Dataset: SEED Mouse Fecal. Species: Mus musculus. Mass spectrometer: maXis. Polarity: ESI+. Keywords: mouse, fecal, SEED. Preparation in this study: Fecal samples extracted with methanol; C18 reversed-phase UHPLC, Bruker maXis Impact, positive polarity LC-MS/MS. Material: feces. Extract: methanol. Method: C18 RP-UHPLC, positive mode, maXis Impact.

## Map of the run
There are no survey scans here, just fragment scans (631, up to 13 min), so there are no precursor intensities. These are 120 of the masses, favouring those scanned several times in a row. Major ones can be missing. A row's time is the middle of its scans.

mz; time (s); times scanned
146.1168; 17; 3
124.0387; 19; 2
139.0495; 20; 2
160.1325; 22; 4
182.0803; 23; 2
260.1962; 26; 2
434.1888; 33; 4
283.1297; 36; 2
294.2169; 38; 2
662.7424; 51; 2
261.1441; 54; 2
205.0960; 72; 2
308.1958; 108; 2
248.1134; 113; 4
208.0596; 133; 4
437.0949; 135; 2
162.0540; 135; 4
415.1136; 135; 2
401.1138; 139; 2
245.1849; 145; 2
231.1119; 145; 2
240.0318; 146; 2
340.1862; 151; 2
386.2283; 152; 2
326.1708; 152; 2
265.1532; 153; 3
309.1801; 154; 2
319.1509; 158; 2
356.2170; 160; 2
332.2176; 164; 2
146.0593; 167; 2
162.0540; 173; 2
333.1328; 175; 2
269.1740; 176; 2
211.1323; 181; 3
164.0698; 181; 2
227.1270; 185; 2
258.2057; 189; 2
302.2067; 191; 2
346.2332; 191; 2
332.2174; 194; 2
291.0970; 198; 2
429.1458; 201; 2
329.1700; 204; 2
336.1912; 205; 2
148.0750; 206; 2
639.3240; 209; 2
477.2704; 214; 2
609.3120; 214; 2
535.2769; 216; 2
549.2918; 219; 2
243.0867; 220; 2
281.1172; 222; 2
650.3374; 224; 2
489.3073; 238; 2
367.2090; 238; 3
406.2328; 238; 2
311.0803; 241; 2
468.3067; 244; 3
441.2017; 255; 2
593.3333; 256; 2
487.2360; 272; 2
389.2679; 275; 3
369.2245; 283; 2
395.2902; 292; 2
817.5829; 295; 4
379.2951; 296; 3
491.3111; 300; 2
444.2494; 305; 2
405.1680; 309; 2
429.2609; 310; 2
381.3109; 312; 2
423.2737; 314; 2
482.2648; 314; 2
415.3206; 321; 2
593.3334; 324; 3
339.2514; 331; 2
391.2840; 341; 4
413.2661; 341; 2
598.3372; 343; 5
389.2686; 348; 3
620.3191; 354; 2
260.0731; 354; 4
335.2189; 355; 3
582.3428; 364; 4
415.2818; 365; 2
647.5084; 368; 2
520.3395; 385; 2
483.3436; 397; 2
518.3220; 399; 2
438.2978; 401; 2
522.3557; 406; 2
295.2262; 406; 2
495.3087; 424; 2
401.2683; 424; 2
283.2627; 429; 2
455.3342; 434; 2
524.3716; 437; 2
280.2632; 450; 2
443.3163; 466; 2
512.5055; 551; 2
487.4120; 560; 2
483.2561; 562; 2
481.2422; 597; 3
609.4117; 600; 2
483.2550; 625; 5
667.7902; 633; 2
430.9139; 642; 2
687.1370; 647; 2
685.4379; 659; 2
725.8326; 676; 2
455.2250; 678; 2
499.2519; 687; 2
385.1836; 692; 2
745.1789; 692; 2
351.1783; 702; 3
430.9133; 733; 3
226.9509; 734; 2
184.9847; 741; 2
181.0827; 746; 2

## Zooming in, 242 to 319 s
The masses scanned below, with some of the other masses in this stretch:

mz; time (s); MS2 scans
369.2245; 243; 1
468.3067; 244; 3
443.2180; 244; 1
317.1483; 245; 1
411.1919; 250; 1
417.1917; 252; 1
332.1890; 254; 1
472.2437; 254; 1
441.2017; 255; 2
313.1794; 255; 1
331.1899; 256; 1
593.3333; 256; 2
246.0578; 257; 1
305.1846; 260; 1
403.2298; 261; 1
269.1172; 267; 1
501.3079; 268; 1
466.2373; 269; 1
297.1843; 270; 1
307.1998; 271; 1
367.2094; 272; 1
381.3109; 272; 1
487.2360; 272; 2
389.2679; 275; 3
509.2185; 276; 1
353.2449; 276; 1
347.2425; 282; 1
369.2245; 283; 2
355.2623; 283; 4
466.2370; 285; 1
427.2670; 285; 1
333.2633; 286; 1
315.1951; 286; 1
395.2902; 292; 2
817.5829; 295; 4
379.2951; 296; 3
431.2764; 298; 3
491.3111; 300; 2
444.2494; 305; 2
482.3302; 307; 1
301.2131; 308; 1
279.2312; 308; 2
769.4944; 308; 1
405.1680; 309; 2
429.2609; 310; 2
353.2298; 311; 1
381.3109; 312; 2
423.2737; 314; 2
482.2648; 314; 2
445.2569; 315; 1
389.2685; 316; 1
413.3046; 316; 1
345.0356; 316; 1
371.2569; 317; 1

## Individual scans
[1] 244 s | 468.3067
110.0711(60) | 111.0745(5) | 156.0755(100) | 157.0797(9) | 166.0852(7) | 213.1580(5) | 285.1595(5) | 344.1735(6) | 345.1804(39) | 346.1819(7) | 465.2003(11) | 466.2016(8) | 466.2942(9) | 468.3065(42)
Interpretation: Likely formula C24H41N3O6 ([M+H]+, ion C24H42N3O6+). A better scan would help confirm this. Estimated probability 0.71.
Annotated peaks:
m/z 110.0711 C5H8N3+
m/z 156.0755 C6H10N3O2+
m/z 166.0852 C9H12NO2+
m/z 213.1580 C11H21N2O2+
m/z 468.3065 C24H42N3O6+ precursor

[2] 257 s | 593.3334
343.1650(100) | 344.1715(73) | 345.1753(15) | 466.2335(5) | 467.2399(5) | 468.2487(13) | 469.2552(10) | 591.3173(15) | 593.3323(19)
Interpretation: Likely formula C33H44N4O6 ([M+H]+, ion C33H45N4O6+). Estimated probability 0.88. Likely class: Tetrapyrroles and derivatives.
Chance of each structure for C33H44N4O6 [M+H]+:
CCC1=C(C)C(=O)NC1CC1=NC(=Cc2[nH]c(CC3NC(=O)C(CC)C3C)c(C)c2CCC(=O)O)C(CCC(=O)O)=C1C (in silico): 0.12
CCC=C(C)C(Cc1[nH]c(C=C2N=C(CC3NC(=O)C(C)=C3CC)C(C)=C2CCC(=O)O)c(CCC(=O)O)c1C)NC=O: 0.04
something else: 0.84
Annotated peaks:
m/z 467.2399 C28H35O6+
m/z 469.2552 C28H37O6+
m/z 593.3323 C33H45N4O6+ precursor

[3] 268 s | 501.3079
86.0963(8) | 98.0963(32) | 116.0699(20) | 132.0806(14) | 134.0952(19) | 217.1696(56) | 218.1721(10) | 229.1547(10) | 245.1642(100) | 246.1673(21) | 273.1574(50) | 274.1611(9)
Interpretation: Tentative composition C21H41N8O6+. The call may need more than this one scan. Estimated probability 0.60.
Annotated peaks:
m/z 86.0963 C5H12N+
m/z 98.0963 C6H12N+
m/z 116.0699 C5H10NO2+
m/z 132.0806 C9H10N+
m/z 134.0952 C9H12N+
m/z 217.1696 C14H21N2+
m/z 229.1547 C11H21N2O3+
m/z 245.1642 C15H21N2O+

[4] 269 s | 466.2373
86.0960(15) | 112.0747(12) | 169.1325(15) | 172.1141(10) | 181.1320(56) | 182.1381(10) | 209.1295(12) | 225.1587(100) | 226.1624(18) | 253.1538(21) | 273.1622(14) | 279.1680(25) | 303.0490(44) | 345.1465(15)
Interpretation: Likely formula C23H35N3O5S ([M+H]+, ion C23H36N3O5S+). Estimated probability 0.87.
Annotated peaks:
m/z 86.0960 C5H12N+
m/z 112.0747 C6H10NO+
m/z 169.1325 C9H17N2O+
m/z 172.1141 C9H18NS+
m/z 181.1320 C10H17N2O+
m/z 225.1587 C12H21N2O2+
m/z 253.1538 C13H21N2O3+
m/z 279.1680 C15H23N2O3+
m/z 345.1465 C15H25N2O5S+

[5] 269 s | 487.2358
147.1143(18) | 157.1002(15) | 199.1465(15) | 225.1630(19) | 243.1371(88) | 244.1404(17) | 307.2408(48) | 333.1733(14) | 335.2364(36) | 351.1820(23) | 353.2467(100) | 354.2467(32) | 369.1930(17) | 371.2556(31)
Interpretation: Likely formula C24H38O8S ([M+H]+, ion C24H39O8S+). Estimated probability 0.88. Likely class: Steroids and steroid derivatives.
Annotated peaks:
m/z 157.1002 C12H13+
m/z 199.1465 C15H19+
m/z 225.1630 C17H21+
m/z 243.1371 C16H19O2+
m/z 333.1733 C16H29O5S+
m/z 335.2364 C21H35OS+
m/z 353.2467 C21H37O2S+
m/z 369.1930 C16H33O7S+

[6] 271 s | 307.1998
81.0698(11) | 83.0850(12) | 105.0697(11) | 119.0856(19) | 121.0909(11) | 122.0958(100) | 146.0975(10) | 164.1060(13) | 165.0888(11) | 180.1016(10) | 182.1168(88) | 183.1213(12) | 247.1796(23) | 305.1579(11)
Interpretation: Tentative composition C17H27N2O3+. Estimated probability 0.51.
Annotated peaks:
m/z 81.0698 C6H9+
m/z 83.0850 C6H11+
m/z 105.0697 C8H9+
m/z 119.0856 C9H11+
m/z 122.0958 C8H12N+
m/z 164.1060 C10H14NO+
m/z 165.0888 C10H13O2+
m/z 180.1016 C10H14NO2+
m/z 182.1168 C10H16NO2+
m/z 247.1796 C15H23N2O+ loss of C2H4O2

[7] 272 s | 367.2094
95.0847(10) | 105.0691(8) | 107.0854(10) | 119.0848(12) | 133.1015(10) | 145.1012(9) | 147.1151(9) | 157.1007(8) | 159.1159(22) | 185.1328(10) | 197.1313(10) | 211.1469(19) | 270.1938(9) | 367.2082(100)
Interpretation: Likely formula C20H30O6 ([M+H]+, ion C20H31O6+). Estimated probability 0.78.
Annotated peaks:
m/z 95.0847 C7H11+
m/z 105.0691 C8H9+
m/z 107.0854 C8H11+
m/z 119.0848 C9H11+
m/z 133.1015 C10H13+
m/z 145.1012 C11H13+
m/z 147.1151 C11H15+
m/z 157.1007 C12H13+
m/z 159.1159 C12H15+
m/z 185.1328 C14H17+
m/z 197.1313 C15H17+
m/z 367.2082 C20H31O6+ precursor

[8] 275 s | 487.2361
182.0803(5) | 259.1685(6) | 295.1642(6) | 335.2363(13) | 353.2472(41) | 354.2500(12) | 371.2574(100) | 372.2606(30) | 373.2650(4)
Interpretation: Tentative composition C24H39O8S+. Estimated probability 0.77. Likely class: Steroids and steroid derivatives.
Chance of each structure for C24H38O8S [M+H]+:
CC(CCC(=O)O)C1CCC2C3C(OS(=O)(=O)O)CC4CC(=O)CCC4(C)C3CC(O)C12C: 0.22
CC(CCC(=O)O)C1CCC2C3C(O)C=C4CC(OS(=O)(=O)O)CCC4(C)C3CC(O)C12C (in silico): 0.03
something else: 0.75
Annotated peaks:
m/z 259.1685 C17H23O2+
m/z 335.2363 C21H35OS+
m/z 353.2472 C21H37O2S+
m/z 371.2574 C21H39O3S+

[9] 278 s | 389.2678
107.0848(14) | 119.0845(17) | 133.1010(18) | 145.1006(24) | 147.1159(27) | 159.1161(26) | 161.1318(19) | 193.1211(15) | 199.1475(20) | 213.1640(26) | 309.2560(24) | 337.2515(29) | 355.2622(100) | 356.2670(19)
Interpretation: Ion formula C24H37O4+; adduct and structure open. Estimated probability 0.96. Likely class: Steroids and steroid derivatives.
Chance of each structure:
3,12-Diketocholanic acid, CC(CCC(=O)O)C1CCC2C3CCC4CC(=O)CCC4(C)C3CC(=O)C12C as [M+H]+: 0.06
3-alpha-7-beta-12-keto, CC(CCC(=O)O)C1CCC2C3C(O)CC4CC(O)CCC4(C)C3CC(=O)C12C as [M+H-H2O]+: 0.05
something else: 0.89
Annotated peaks:
m/z 107.0848 C8H11+
m/z 119.0845 C9H11+
m/z 133.1010 C10H13+
m/z 145.1006 C11H13+
m/z 147.1159 C11H15+
m/z 159.1161 C12H15+
m/z 161.1318 C12H17+
m/z 193.1211 C12H17O2+
m/z 199.1475 C15H19+
m/z 213.1640 C16H21+
m/z 309.2560 C23H33+ loss of CH4O4

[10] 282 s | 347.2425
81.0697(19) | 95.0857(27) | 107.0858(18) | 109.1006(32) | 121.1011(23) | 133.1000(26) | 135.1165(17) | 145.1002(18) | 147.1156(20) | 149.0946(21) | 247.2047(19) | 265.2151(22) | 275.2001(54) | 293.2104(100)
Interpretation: Likely formula C18H34O6 ([M+H]+, ion C18H35O6+). Estimated probability 0.98. Likely class: Fatty Acyls.
Annotated peaks:
m/z 81.0697 C6H9+
m/z 95.0857 C7H11+
m/z 107.0858 C8H11+
m/z 109.1006 C8H13+
m/z 121.1011 C9H13+
m/z 133.1000 C10H13+
m/z 135.1165 C10H15+
m/z 145.1002 C11H13+
m/z 147.1156 C11H15+
m/z 149.0946 C10H13O+
m/z 247.2047 C17H27O+
m/z 265.2151 C17H29O2+
m/z 275.2001 C18H27O2+
m/z 293.2104 C18H29O3+ loss of 3 H2O

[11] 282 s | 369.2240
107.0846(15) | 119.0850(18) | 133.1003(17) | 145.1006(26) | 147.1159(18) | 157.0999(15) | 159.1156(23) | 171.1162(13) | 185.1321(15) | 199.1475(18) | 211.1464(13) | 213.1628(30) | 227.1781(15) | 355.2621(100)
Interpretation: Appears at about the same time as scan 10, and the two masses fit one molecule, C18H34O6, as [M+H]+ there and [M+Na]+ here. From this scan alone: Tentative composition C20H33O6+. Another ion of the same compound would help confirm this. Estimated probability 0.75.
Annotated peaks:
m/z 107.0846 C8H11+
m/z 119.0850 C9H11+
m/z 133.1003 C10H13+
m/z 145.1006 C11H13+
m/z 147.1159 C11H15+
m/z 157.0999 C12H13+
m/z 159.1156 C12H15+
m/z 171.1162 C13H15+
m/z 185.1321 C14H17+
m/z 199.1475 C15H19+
m/z 227.1781 C17H23+

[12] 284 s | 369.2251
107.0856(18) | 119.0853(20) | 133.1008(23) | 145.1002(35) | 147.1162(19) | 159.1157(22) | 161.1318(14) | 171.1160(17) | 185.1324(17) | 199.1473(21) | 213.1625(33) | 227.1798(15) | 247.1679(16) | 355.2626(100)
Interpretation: Elutes with scan 10, and the two masses fit one molecule, C18H34O6, as [M+H]+ there and [M+Na]+ here. From this scan alone: Tentative composition C20H33O6+. Another ion of the same compound would help confirm this. Estimated probability 0.67.
Annotated peaks:
m/z 107.0856 C8H11+
m/z 119.0853 C9H11+
m/z 133.1008 C10H13+
m/z 145.1002 C11H13+
m/z 147.1162 C11H15+
m/z 159.1157 C12H15+
m/z 161.1318 C12H17+
m/z 171.1160 C13H15+
m/z 185.1324 C14H17+
m/z 199.1473 C15H19+
m/z 227.1798 C17H23+
m/z 247.1679 C16H23O2+

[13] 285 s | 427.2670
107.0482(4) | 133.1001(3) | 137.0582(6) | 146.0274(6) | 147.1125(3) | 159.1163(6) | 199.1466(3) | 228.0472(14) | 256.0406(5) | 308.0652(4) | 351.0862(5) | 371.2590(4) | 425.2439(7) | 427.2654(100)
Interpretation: Fragments with one fitting formula: 159.1163 C12H15+. No confident formula. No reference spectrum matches.

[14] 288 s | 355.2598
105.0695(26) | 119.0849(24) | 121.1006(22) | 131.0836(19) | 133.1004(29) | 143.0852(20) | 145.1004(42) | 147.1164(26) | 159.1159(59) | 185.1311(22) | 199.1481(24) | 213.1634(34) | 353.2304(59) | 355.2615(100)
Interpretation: Likely formula C24H38O4 ([M+H-2H2O]+, ion C24H35O2+). A better scan would help confirm this. Estimated probability 0.76.
Chance of each structure for C24H38O4 [M+H-2H2O]+:
3alpha,12beta-Dihydroxy-5beta-chol-9(11)-en-24-oic Acid, CC(CCC(=O)O)C1CCC2C3CCC4CC(O)CCC4(C)C3=CC(O)C12C: 0.16
CC(CCC(=O)O)C1CCC2C3C(O)CC4CCC=CC4(C)C3CC(O)C12C: 0.10
something else: 0.74
Annotated peaks:
m/z 105.0695 C8H9+
m/z 119.0849 C9H11+
m/z 121.1006 C9H13+
m/z 131.0836 C10H11+
m/z 133.1004 C10H13+
m/z 143.0852 C11H11+
m/z 145.1004 C11H13+
m/z 147.1164 C11H15+
m/z 159.1159 C12H15+
m/z 185.1311 C14H17+
m/z 199.1481 C15H19+
m/z 213.1634 C16H21+
m/z 355.2615 C24H35O2+ precursor

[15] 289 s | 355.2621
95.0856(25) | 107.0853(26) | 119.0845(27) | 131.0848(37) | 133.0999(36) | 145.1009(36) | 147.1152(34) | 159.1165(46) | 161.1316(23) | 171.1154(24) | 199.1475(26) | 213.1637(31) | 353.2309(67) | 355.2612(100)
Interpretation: Likely formula C24H38O4 ([M+H-2H2O]+, ion C24H35O2+). Estimated probability 0.82.
Chance of each structure for C24H38O4 [M+H-2H2O]+:
3alpha,12beta-Dihydroxy-5beta-chol-9(11)-en-24-oic Acid, CC(CCC(=O)O)C1CCC2C3CCC4CC(O)CCC4(C)C3=CC(O)C12C: 0.18
CC(CCC(=O)O)C1CCC2C3C(O)CC4CCC=CC4(C)C3CC(O)C12C: 0.11
something else: 0.71
Annotated peaks:
m/z 95.0856 C7H11+
m/z 107.0853 C8H11+
m/z 119.0845 C9H11+
m/z 131.0848 C10H11+
m/z 133.0999 C10H13+
m/z 145.1009 C11H13+
m/z 147.1152 C11H15+
m/z 159.1165 C12H15+
m/z 161.1316 C12H17+
m/z 171.1154 C13H15+
m/z 199.1475 C15H19+
m/z 213.1637 C16H21+
m/z 355.2612 C24H35O2+ precursor

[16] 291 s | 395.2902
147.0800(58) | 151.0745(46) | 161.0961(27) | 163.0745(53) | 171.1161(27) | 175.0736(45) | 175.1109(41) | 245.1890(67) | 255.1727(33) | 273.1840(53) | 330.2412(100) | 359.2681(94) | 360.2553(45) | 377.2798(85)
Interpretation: Likely formula C22H38N2O4 ([M+H]+, ion C22H39N2O4+). A better scan would help confirm this. Estimated probability 0.75.
Annotated peaks:
m/z 147.0800 C10H11O+
m/z 151.0745 C9H11O2+
m/z 161.0961 C11H13O+
m/z 163.0745 C10H11O2+
m/z 171.1161 C13H15+
m/z 175.0736 C11H11O2+
m/z 175.1109 C12H15O+
m/z 245.1890 C17H25O+
m/z 330.2412 C21H32NO2+
m/z 359.2681 C22H35N2O2+ loss of 2 H2O
m/z 360.2553 C22H34NO3+ loss of H2O + NH3
m/z 377.2798 C22H37N2O3+ loss of H2O

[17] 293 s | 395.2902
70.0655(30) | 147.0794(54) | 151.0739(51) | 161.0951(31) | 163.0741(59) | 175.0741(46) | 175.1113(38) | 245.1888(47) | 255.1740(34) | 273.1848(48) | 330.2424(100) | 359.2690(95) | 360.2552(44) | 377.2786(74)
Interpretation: Likely formula C22H38N2O4 ([M+H]+, ion C22H39N2O4+). A better scan would help confirm this. Estimated probability 0.75.
Annotated peaks:
m/z 70.0655 C4H8N+
m/z 147.0794 C10H11O+
m/z 151.0739 C9H11O2+
m/z 161.0951 C11H13O+
m/z 163.0741 C10H11O2+
m/z 175.0741 C11H11O2+
m/z 175.1113 C12H15O+
m/z 245.1888 C17H25O+
m/z 330.2424 C21H32NO2+
m/z 359.2690 C22H35N2O2+ loss of 2 H2O
m/z 360.2552 C22H34NO3+ loss of H2O + NH3
m/z 377.2786 C22H37N2O3+ loss of H2O

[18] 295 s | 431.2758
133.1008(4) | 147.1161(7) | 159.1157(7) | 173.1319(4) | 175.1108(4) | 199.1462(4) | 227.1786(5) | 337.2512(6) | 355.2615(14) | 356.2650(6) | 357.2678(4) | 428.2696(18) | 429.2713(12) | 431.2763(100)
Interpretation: Tentative composition C24H40NaO5+. Estimated probability 0.80.
Annotated peaks:
m/z 133.1008 C10H13+
m/z 147.1161 C11H15+
m/z 159.1157 C12H15+
m/z 173.1319 C13H17+
m/z 175.1108 C12H15O+
m/z 227.1786 C17H23+
m/z 431.2763 C24H40NaO5+ precursor

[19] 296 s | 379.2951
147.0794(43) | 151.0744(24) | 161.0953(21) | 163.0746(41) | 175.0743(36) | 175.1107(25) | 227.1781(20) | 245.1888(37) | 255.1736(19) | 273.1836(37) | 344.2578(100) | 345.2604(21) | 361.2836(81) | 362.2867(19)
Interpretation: Tentative composition C22H39N2O3+. Estimated probability 0.54.
Annotated peaks:
m/z 147.0794 C10H11O+
m/z 151.0744 C9H11O2+
m/z 161.0953 C11H13O+
m/z 163.0746 C10H11O2+
m/z 175.0743 C11H11O2+
m/z 175.1107 C12H15O+
m/z 245.1888 C17H25O+
m/z 344.2578 C22H34NO2+ loss of H2O + NH3
m/z 361.2836 C22H37N2O2+ loss of H2O

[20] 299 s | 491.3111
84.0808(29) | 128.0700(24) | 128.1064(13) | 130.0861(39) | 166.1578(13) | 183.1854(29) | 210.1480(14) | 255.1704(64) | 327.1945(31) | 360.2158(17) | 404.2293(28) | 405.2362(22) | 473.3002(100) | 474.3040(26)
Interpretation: Tentative composition C27H43N2O6+. A better scan would help confirm this. Estimated probability 0.75.
Annotated peaks:
m/z 84.0808 C5H10N+
m/z 128.0700 C6H10NO2+
m/z 128.1064 C7H14NO+
m/z 130.0861 C6H12NO2+
m/z 166.1578 C11H20N+
m/z 183.1854 C11H23N2+
m/z 210.1480 C12H20NO2+
m/z 255.1704 C13H23N2O3+
m/z 327.1945 C21H27O3+
m/z 360.2158 C21H30NO4+
m/z 405.2362 C22H33N2O5+ loss of C5H10O
m/z 473.3002 C27H41N2O5+ loss of H2O

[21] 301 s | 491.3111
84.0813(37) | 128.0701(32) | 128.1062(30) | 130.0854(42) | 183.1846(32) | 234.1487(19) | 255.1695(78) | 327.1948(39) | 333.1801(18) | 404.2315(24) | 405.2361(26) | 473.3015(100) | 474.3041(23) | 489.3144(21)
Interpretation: Tentative composition C27H43N2O6+. A better scan would help confirm this. Estimated probability 0.75.
Annotated peaks:
m/z 84.0813 C5H10N+
m/z 128.0701 C6H10NO2+
m/z 128.1062 C7H14NO+
m/z 130.0854 C6H12NO2+
m/z 183.1846 C11H23N2+
m/z 234.1487 C14H20NO2+
m/z 255.1695 C13H23N2O3+
m/z 327.1948 C21H27O3+
m/z 333.1801 C18H25N2O4+
m/z 405.2361 C22H33N2O5+ loss of C5H10O
m/z 473.3015 C27H41N2O5+ loss of H2O

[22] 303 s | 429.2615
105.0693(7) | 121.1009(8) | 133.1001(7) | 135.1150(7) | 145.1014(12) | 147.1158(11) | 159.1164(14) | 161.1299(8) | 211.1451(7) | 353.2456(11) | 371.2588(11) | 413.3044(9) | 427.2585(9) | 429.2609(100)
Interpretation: Tentative composition C24H38NaO5+. A better scan would help confirm this. Estimated probability 0.86.
Annotated peaks:
m/z 105.0693 C8H9+
m/z 121.1009 C9H13+
m/z 133.1001 C10H13+
m/z 145.1014 C11H13+
m/z 147.1158 C11H15+
m/z 159.1164 C12H15+
m/z 371.2588 C24H35O3+

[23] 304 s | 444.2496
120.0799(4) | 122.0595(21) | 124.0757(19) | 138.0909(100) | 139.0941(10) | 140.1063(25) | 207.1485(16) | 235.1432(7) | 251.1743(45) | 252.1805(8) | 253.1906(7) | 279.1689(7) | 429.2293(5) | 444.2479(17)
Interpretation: Formula candidates: C22H39NO6P+, score 0.43; C24H34N3O5+, score 0.13. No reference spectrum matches.

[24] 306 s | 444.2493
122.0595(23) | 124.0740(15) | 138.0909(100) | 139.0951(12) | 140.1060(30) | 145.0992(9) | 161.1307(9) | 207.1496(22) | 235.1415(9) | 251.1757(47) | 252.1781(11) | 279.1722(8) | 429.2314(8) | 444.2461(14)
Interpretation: Formula candidates: C22H39NO6P+, score 0.49; C24H34N3O5+, score 0.18. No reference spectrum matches.

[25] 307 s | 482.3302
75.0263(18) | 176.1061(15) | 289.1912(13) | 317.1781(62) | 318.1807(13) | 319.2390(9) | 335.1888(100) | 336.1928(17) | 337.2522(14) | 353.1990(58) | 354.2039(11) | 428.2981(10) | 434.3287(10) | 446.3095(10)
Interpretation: Likely formula C27H47NO4S ([M+H]+, ion C27H48NO4S+). Estimated probability 0.84. Likely class: Steroids and steroid derivatives.
Chance of each structure for C27H47NO4S [M+H]+:
CSCCNC(=O)CCC(C)C1CCC2C3C(O)C(O)C4CC(O)CCC4(C)C3CCC12C: 0.47
CSCCNC(=O)CCC(C)C1CCC2C3C(O)CC4CC(O)CCC4(C)C3CC(O)C12C: 0.20
something else: 0.33
Annotated peaks:
m/z 75.0263 C3H7S+
m/z 176.1061 C11H14NO+
m/z 317.1781 C16H29O4S+
m/z 319.2390 C24H31+
m/z 428.2981 C27H42NOS+ loss of 3 H2O
m/z 446.3095 C27H44NO2S+ loss of 2 H2O

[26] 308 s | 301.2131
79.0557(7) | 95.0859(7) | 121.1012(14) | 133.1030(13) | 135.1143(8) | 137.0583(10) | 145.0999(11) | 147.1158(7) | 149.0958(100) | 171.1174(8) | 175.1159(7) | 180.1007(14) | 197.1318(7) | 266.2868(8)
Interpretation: Tentative composition C20H29O2+. A better scan would help confirm this. Estimated probability 0.90.
Annotated peaks:
m/z 95.0859 C7H11+
m/z 121.1012 C9H13+
m/z 137.0583 C8H9O2+
m/z 145.0999 C11H13+
m/z 147.1158 C11H15+
m/z 149.0958 C10H13O+
m/z 171.1174 C13H15+
m/z 197.1318 C15H17+

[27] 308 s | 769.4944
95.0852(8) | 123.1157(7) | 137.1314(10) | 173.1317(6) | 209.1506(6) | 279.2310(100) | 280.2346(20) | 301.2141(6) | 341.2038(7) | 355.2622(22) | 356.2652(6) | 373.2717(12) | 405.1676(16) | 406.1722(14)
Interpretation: Fragments with one fitting formula: 95.0852 C7H11+. No confident formula. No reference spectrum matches.

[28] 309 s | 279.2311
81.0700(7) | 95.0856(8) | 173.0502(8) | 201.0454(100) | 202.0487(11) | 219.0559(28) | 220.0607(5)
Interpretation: Ion formula C18H31O2+; adduct and structure open. A better scan would help confirm this. Much of the strong signal is not assigned to this ion.

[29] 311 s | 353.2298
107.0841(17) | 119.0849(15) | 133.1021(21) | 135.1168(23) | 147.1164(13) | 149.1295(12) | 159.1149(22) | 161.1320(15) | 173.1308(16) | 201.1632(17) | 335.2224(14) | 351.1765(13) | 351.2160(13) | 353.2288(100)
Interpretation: Likely formula C20H32O5 ([M+H]+, ion C20H33O5+). A better scan would help confirm this. Estimated probability 0.76.
Annotated peaks:
m/z 107.0841 C8H11+
m/z 119.0849 C9H11+
m/z 133.1021 C10H13+
m/z 135.1168 C10H15+
m/z 147.1164 C11H15+
m/z 159.1149 C12H15+
m/z 161.1320 C12H17+
m/z 173.1308 C13H17+
m/z 201.1632 C15H21+
m/z 335.2224 C20H31O4+ loss of H2O
m/z 353.2288 C20H33O5+ precursor

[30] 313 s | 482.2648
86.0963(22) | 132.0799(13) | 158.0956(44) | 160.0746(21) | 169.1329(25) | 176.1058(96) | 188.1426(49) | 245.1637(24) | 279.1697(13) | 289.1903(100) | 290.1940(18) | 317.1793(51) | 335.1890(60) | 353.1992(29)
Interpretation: Fragments with one fitting formula: 86.0963 C5H12N+. Often a marker: 86.0963 (leucine or isoleucine immonium); isomers are possible. No confident formula. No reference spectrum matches.

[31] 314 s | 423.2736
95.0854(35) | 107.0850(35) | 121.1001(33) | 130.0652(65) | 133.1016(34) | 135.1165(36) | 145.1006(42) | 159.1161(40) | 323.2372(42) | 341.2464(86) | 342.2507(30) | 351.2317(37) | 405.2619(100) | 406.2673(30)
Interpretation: Tentative composition C24H39O6+. Estimated probability 0.54.
Annotated peaks:
m/z 95.0854 C7H11+
m/z 107.0850 C8H11+
m/z 121.1001 C9H13+
m/z 133.1016 C10H13+
m/z 135.1165 C10H15+
m/z 145.1006 C11H13+
m/z 159.1161 C12H15+
m/z 323.2372 C23H31O+
m/z 341.2464 C23H33O2+
m/z 351.2317 C24H31O2+
m/z 405.2619 C24H37O5+ loss of H2O

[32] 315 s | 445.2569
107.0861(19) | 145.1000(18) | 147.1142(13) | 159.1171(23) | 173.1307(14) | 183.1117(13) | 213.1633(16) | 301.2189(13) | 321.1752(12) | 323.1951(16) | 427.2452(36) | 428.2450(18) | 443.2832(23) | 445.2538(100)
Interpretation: Likely formula C24H38O6 ([M+Na]+, ion C24H38NaO6+). Estimated probability 0.88. Likely class: Steroids and steroid derivatives. A better scan would help confirm this.
Annotated peaks:
m/z 107.0861 C8H11+
m/z 145.1000 C11H13+
m/z 159.1171 C12H15+
m/z 213.1633 C16H21+
m/z 323.1951 C20H28NaO2+
m/z 427.2452 C24H36NaO5+ loss of H2O
m/z 445.2538 C24H38NaO6+ precursor

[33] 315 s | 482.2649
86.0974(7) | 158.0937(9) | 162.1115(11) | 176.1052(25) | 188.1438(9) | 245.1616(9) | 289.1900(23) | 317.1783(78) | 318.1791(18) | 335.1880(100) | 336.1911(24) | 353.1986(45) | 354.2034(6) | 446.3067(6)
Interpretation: Fragments with one fitting formula: 86.0974 C5H12N+. Formula candidates: C27H36N3O5+, score 0.17. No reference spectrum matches.

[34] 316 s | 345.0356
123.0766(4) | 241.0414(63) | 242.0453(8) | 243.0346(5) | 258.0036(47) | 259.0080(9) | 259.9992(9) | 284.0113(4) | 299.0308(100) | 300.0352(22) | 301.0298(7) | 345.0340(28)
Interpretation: Likely formula C16H12N2O3S2 ([M+H]+, ion C16H13N2O3S2+). Estimated probability 0.79.
Chance of each structure for C16H12N2O3S2 [M+H]+:
COc1ccc2c(ccc3nc(C4=NC(C(=O)O)CS4)sc32)c1 (in silico): 0.09
O=C(O)C1CSC(C2=NC3=CC(C=c4cc(O)ccc4=C3)S2)=N1: 0.03
something else: 0.88
Annotated peaks:
m/z 241.0414 C13H9N2OS+
m/z 258.0036 C13H8NOS2+ loss of C3H5NO2
m/z 299.0308 C15H11N2OS2+ loss of CH2O2
m/z 345.0340 C16H13N2O3S2+ precursor

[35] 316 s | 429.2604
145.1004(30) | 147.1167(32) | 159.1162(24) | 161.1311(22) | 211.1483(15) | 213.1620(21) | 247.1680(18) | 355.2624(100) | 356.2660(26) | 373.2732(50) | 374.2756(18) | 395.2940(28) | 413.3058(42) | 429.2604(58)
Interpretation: [M+Na]+ of C24H38O5; a weak lead is 3-Dehydrocholic acid, CC(CCC(=O)O)C1CCC2C3C(O)CC4CC(=O)CCC4(C)C3CC(O)C12C or something close to it. Estimated probability 0.62.
Chance of each structure for C24H38O5 [M+Na]+:
3-Dehydrocholic acid, CC(CCC(=O)O)C1CCC2C3C(O)CC4CC(=O)CCC4(C)C3CC(O)C12C: 0.45
something else: 0.55
Annotated peaks:
m/z 145.1004 C11H13+
m/z 147.1167 C11H15+
m/z 159.1162 C12H15+
m/z 161.1311 C12H17+
m/z 211.1483 C16H19+
m/z 429.2604 C24H38NaO5+ precursor

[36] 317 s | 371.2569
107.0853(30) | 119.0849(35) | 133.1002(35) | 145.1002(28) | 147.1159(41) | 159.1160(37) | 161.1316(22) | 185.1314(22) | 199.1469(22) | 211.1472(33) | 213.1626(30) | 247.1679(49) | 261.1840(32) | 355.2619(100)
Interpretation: Ion formula C24H35O3+; adduct and structure open. Estimated probability 1.00. Likely class: Steroids and steroid derivatives.
Annotated peaks:
m/z 107.0853 C8H11+
m/z 119.0849 C9H11+
m/z 133.1002 C10H13+
m/z 145.1002 C11H13+
m/z 147.1159 C11H15+
m/z 159.1160 C12H15+
m/z 161.1316 C12H17+
m/z 185.1314 C14H17+
m/z 199.1469 C15H19+
m/z 211.1472 C16H19+
m/z 213.1626 C16H21+
m/z 247.1679 C16H23O2+
m/z 261.1840 C17H25O2+

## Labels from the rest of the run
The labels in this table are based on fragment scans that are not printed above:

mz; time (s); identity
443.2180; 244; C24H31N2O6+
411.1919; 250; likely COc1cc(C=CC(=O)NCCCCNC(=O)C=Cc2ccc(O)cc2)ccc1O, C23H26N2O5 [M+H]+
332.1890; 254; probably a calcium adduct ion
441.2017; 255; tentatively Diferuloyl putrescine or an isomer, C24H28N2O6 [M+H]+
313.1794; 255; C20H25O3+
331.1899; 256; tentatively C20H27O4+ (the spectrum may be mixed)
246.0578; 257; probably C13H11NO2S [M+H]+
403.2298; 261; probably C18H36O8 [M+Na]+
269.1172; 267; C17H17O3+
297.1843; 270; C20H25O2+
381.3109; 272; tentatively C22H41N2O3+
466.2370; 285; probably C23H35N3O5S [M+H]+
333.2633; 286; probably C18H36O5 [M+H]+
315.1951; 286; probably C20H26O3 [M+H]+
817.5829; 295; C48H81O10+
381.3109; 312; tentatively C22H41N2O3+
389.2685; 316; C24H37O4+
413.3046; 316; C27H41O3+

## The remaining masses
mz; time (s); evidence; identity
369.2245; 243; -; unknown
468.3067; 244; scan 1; probably C24H41N3O6 [M+H]+
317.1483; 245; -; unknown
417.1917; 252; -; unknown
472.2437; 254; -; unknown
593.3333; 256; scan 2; probably C33H44N4O6 [M+H]+
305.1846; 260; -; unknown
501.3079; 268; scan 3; tentatively C21H41N8O6+
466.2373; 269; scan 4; probably C23H35N3O5S [M+H]+
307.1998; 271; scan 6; tentatively C17H27N2O3+
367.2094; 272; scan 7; probably C20H30O6 [M+H]+
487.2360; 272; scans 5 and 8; probably C24H38O8S [M+H]+
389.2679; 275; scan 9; C24H37O4+
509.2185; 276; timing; probably [M+Na]+ of the molecule that gives 487.2360 (C24H38O8S)
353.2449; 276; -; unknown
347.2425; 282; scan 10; probably C18H34O6 [M+H]+
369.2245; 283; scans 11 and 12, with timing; tentatively C20H33O6+, though it may just be [M+Na]+ of the molecule that gives 347.2425 (C18H34O6)
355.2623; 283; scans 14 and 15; probably C24H38O4 [M+H-2H2O]+
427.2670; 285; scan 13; unknown
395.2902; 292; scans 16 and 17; probably C22H38N2O4 [M+H]+
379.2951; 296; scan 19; tentatively C22H39N2O3+
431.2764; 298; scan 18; tentatively C24H40NaO5+
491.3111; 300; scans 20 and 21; tentatively C27H43N2O6+
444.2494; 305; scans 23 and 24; unknown
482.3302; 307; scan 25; probably C27H47NO4S [M+H]+
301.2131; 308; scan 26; tentatively C20H29O2+
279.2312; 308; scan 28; probably C18H31O2+ (the spectrum may be mixed)
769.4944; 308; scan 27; unknown
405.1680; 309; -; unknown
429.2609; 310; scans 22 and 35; tentatively 3-Dehydrocholic acid or an isomer, C24H38O5 [M+Na]+
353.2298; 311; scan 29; probably C20H32O5 [M+H]+
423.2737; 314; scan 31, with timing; probably [M+H]+ of the molecule that gives 445.2569 (C24H38O6)
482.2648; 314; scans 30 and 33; unknown
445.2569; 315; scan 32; probably C24H38O6 [M+Na]+
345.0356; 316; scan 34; probably C16H12N2O3S2 [M+H]+
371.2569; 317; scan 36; C24H35O3+

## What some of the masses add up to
- At 272 s, 2 masses probably come from one molecule, C24H38O8S: 487.2360 [M+H]+ and 509.2185 [M+Na]+.
- At 315 s, 2 masses probably come from one molecule, C24H38O6: 445.2569 [M+Na]+ and 423.2737 [M+H]+.